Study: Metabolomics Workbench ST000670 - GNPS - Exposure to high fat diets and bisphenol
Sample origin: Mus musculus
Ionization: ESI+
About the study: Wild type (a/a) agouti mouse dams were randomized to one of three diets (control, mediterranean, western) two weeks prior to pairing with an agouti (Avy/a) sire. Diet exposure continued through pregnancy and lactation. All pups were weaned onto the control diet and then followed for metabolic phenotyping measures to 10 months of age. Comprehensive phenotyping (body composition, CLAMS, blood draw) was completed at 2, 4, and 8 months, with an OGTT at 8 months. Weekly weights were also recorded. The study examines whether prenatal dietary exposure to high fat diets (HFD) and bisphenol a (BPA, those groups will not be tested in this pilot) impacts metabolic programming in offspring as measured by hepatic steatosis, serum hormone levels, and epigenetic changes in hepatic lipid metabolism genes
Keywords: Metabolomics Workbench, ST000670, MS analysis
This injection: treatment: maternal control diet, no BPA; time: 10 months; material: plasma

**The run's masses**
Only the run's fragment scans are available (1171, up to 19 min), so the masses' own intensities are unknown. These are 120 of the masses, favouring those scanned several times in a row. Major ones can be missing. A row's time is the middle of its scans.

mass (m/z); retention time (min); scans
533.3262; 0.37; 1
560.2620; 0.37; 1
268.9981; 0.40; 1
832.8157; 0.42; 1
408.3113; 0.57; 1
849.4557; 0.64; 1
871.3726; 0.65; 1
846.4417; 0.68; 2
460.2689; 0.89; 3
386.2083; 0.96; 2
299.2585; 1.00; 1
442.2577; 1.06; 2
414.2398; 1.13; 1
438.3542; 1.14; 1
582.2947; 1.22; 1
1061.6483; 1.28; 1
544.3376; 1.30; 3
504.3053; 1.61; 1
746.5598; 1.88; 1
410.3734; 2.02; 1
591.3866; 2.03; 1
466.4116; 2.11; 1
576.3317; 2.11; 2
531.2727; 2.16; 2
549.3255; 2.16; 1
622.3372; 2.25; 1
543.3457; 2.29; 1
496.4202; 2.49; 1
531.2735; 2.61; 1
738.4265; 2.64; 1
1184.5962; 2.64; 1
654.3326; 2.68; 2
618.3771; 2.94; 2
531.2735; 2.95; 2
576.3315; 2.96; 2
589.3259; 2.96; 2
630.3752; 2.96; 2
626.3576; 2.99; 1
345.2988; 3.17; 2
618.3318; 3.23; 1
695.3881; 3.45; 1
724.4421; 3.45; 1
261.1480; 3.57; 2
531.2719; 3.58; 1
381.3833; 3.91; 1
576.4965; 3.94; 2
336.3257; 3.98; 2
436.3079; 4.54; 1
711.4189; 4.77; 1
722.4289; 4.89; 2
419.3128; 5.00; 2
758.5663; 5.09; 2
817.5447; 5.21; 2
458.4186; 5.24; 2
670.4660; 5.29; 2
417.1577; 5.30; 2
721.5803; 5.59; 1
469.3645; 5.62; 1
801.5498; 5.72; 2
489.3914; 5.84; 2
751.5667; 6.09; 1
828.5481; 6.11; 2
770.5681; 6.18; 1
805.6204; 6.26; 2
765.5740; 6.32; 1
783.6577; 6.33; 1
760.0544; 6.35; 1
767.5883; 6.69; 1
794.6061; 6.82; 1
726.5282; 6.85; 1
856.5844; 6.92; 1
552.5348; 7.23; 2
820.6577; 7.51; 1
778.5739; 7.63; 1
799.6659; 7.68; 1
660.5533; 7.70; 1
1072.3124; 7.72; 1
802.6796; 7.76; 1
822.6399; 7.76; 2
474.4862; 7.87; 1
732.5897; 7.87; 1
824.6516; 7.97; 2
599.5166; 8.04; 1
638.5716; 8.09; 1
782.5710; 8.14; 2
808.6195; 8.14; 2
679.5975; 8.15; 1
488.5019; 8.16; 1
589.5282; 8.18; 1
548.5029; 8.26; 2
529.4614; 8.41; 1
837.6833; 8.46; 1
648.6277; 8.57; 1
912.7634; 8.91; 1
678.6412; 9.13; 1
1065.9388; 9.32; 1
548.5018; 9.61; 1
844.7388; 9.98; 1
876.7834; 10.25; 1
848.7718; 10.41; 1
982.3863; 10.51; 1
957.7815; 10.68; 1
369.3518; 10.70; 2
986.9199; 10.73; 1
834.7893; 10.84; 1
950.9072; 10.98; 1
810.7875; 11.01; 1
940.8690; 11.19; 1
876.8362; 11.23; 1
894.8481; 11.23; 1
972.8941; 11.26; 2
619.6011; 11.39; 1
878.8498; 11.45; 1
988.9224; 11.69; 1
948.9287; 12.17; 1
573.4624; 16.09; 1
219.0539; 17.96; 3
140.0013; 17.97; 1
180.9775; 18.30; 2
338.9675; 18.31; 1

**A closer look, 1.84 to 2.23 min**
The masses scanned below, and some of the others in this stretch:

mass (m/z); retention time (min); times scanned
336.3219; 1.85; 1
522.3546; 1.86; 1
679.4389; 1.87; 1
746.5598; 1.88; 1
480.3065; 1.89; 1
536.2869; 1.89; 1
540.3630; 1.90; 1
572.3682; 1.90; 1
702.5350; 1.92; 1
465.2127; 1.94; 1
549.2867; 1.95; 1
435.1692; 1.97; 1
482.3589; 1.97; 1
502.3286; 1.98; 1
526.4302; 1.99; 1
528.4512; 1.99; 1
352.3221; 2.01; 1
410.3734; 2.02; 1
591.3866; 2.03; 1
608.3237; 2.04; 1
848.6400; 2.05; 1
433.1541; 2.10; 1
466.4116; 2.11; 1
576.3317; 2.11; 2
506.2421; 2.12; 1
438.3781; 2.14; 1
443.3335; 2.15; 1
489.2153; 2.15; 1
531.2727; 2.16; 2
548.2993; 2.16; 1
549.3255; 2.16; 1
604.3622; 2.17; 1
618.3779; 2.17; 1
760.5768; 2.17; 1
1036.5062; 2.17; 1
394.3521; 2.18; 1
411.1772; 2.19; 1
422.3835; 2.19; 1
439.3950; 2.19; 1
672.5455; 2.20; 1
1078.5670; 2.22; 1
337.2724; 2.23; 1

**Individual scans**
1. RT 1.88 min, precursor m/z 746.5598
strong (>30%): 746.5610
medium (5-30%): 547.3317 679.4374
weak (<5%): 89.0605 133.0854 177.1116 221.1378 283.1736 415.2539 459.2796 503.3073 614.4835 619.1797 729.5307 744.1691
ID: Tentative composition C37H80NO13+.

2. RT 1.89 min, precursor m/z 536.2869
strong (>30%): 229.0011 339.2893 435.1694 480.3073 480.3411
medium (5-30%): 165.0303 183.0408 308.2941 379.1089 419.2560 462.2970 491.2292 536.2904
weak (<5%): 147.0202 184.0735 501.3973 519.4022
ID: Losses from the precursor: C2H7N to 491.2292. Candidate ion formulas, none certain: C25H48NO7P2+ 0.09.

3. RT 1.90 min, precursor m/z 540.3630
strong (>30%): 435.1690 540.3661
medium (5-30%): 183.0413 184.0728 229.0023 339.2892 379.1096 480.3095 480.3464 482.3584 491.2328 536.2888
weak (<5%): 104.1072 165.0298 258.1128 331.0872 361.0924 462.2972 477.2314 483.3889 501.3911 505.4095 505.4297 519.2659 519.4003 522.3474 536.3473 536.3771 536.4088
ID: Tentative composition C26H55NO8P+. This scan alone may not settle the call.

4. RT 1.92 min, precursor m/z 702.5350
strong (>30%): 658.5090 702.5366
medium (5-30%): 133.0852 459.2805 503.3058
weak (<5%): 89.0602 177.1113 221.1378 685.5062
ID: Tentative composition C35H76NO12+. The call may need more than this one scan.

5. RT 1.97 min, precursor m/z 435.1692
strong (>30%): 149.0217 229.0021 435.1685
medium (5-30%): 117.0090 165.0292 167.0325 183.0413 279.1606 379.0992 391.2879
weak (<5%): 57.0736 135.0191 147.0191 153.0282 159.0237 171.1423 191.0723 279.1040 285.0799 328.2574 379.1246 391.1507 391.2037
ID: Tentative composition C19H33O7P2+. This scan alone may not settle the call.

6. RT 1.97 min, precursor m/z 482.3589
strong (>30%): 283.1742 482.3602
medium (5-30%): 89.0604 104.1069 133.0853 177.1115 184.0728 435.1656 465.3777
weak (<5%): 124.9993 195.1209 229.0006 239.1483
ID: Tentative composition C24H53NO6P+.

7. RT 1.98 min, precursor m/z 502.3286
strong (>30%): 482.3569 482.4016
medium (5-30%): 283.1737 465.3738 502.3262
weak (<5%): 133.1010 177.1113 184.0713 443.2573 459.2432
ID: Tentative composition C24H50NNaO6P+. This scan alone may not settle the call. Some main peaks are unassigned, so the spectrum may be mixed.

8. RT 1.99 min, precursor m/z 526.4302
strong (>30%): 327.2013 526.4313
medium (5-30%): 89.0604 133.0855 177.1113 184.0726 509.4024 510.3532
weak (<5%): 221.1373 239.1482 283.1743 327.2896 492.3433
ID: Likely formula C27H56O8 ([M+NH4]+, ion C27H60NO8+). Class: Organooxygen compounds.
Peak formulas, by exact mass:
327.2013 C14H31O8+ loss of C13H29N
509.4024 C27H57O8+ loss of NH3
526.4313 precursor

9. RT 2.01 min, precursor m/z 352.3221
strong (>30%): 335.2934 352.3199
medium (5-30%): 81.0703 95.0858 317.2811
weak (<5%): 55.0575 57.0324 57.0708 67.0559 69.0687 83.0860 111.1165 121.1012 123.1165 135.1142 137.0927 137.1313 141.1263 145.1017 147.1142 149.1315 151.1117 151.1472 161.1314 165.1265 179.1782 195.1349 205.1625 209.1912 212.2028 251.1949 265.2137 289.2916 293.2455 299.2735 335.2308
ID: The ion is C22H42NO2+.
Peak formulas, by exact mass:
81.0703 C6H9+
95.0858 C7H11+
123.1165 C9H15+
299.2735 C22H35+ loss of 2 H2O + NH3
335.2934 C22H39O2+ loss of NH3
352.3199 precursor

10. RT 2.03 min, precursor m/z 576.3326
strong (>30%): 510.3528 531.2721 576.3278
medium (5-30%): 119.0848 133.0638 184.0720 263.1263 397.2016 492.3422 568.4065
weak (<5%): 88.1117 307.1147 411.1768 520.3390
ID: Losses from the precursor: C2H7N to 531.2721. Low-mass fragments fit 119.0848 C9H11+.

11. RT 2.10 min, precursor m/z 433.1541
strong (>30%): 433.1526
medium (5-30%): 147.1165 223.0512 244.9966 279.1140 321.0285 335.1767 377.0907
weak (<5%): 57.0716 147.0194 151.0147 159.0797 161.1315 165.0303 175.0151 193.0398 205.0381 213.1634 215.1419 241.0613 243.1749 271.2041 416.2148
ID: Losses from the precursor: C4H8 to 377.0907, H3PO4 to 335.1767. Low-mass fragments fit 147.1165 C11H15+.

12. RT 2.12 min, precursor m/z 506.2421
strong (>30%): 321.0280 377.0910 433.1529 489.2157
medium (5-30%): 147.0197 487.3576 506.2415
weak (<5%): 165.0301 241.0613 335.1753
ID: Likely formula C23H38O7P2 ([M+NH4]+, ion C23H42NO7P2+).
Peak formulas, by exact mass:
147.0197 C5H8O3P+
321.0280 C11H15O7P2+ loss of C12H27N
377.0910 C15H23O7P2+ loss of C8H19N
433.1529 C19H31O7P2+ loss of C4H11N
489.2157 C23H39O7P2+ loss of NH3
506.2415 precursor
Possible structures for C23H38O7P2 [M+NH4]+ (probability):
CC(C)(C)c1cc(C(C)(C)C)c(OP2OCC3(CO2)COP(=O)(O)OC3)c(C(C)(C)C)c1 (in silico) (0.18)
other (0.82)

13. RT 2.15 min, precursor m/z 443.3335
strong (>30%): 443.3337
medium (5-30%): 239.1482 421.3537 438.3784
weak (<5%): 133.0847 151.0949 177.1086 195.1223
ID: The ion is C23H48NaO6+. Another ion of the same compound would help confirm this.

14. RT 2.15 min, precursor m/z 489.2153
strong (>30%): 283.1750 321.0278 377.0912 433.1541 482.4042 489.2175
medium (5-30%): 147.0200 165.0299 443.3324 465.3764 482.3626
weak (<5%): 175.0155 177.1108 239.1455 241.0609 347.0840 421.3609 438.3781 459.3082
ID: Appears at about the same time as scan 12, and together they fit one molecule, C23H38O7P2, as [M+NH4]+ there and [M+H]+ here. The ion is then C23H39O7P2+.
Peak formulas, by exact mass:
147.0200 C5H8O3P+
321.0278 C11H15O7P2+ loss of C12H24
377.0912 C15H23O7P2+ loss of C8H16
433.1541 C19H31O7P2+ loss of C4H8
489.2175 precursor

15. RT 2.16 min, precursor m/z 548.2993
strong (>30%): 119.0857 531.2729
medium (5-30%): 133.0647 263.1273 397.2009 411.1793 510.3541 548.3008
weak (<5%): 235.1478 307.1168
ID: Likely formula C33H38O6 ([M+NH4]+, ion C33H42NO6+).
Peak formulas, by exact mass:
119.0857 C9H11+
133.0647 C9H9O+
263.1273 C15H19O4+
307.1168 C16H19O6+
397.2009 C24H29O5+ loss of C9H13NO
411.1793 C24H27O6+ loss of C9H15N
531.2729 C33H39O6+ loss of NH3
548.3008 precursor

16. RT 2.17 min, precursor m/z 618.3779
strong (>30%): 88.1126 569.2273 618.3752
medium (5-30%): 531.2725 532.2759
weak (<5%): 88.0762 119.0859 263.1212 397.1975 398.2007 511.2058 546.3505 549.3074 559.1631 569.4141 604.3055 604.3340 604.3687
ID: Low-mass fragments fit 119.0859 C9H11+, 88.1126 C5H14N+.

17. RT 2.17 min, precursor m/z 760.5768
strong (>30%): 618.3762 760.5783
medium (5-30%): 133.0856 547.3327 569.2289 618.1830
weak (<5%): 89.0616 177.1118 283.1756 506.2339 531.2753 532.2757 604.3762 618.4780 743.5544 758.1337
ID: Tentative composition C38H82NO13+.

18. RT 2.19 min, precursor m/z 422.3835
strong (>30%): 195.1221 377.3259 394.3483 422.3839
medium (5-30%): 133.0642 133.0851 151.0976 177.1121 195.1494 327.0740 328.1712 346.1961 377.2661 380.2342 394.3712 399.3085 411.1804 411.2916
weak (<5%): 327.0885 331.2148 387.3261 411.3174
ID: Tentative composition C23H52NO5+. The call may need more than this one scan.
Peak formulas, by exact mass:
195.1221 C8H19O5+
377.3259 C21H45O5+ loss of C2H7N
422.3839 precursor
Possible structures for C23H48O5 [M+NH4]+ (probability):
2-[2-[2-(2-pentadecoxyethoxy)ethoxy]ethoxy]ethanol, CCCCCCCCCCCCCCCOCCOCCOCCOCCO (0.26)
other (0.74)

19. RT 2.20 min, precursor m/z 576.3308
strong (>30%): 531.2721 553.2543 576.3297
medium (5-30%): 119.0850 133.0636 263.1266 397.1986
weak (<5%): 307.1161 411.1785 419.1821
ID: Losses from the precursor: C2H7N to 531.2721. Low-mass fragments fit 119.0850 C9H11+.

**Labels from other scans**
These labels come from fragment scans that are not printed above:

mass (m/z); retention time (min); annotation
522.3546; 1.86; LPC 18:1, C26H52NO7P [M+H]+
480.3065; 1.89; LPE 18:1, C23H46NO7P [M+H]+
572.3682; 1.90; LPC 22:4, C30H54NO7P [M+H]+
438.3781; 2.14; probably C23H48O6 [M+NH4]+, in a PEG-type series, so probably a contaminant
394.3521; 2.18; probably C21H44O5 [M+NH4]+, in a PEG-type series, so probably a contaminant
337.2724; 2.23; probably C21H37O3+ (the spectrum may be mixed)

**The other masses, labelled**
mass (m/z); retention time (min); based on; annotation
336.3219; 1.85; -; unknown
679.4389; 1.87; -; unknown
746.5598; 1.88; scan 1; tentatively C37H80NO13+
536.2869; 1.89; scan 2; unknown
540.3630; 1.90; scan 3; tentatively C26H55NO8P+
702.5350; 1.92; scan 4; tentatively C35H76NO12+
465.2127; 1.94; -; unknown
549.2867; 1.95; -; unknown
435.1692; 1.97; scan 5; tentatively C19H33O7P2+
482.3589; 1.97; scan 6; tentatively C24H53NO6P+
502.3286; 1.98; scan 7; tentatively C24H50NNaO6P+ (the spectrum may be mixed)
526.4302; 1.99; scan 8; probably C27H56O8 [M+NH4]+, in a PEG-type series, so probably a contaminant
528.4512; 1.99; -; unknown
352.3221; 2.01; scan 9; C22H42NO2+
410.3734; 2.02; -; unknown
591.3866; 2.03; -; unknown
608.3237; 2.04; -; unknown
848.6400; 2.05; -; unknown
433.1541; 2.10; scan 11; unknown
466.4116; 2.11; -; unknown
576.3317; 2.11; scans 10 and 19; unknown
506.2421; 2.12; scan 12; probably C23H38O7P2 [M+NH4]+
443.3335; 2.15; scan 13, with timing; probably [M+Na]+ of the molecule that gives 438.3781 (C23H48O6), in a PEG-type series, so probably a contaminant
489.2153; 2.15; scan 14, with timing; probably [M+H]+ of the molecule that gives 506.2421 (C23H38O7P2)
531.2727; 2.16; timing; probably [M+H]+ of the molecule that gives 548.2993 (C33H38O6)
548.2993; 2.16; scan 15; probably C33H38O6 [M+NH4]+
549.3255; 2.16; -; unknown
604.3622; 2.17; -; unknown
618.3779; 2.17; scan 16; unknown
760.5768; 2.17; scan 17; tentatively C38H82NO13+
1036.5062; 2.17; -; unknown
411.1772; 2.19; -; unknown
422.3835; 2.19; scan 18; tentatively C23H52NO5+
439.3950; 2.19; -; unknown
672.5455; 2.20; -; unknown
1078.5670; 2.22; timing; probably [2M+NH4]+ of the molecule that gives 548.2993 (C33H38O6)

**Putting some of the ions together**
- At 2.12 min, 2 masses probably come from one molecule, C23H38O7P2: 506.2421 [M+NH4]+ and 489.2153 [M+H]+.
- At 2.14 min, 2 masses probably come from one molecule, C23H48O6, in a PEG-type series, so probably a contaminant: 438.3781 [M+NH4]+ and 443.3335 [M+Na]+.
- At 2.16 min, 3 masses probably come from one molecule, C33H38O6: 548.2993 [M+NH4]+, 531.2727 [M+H]+ and 1078.5670 [2M+NH4]+.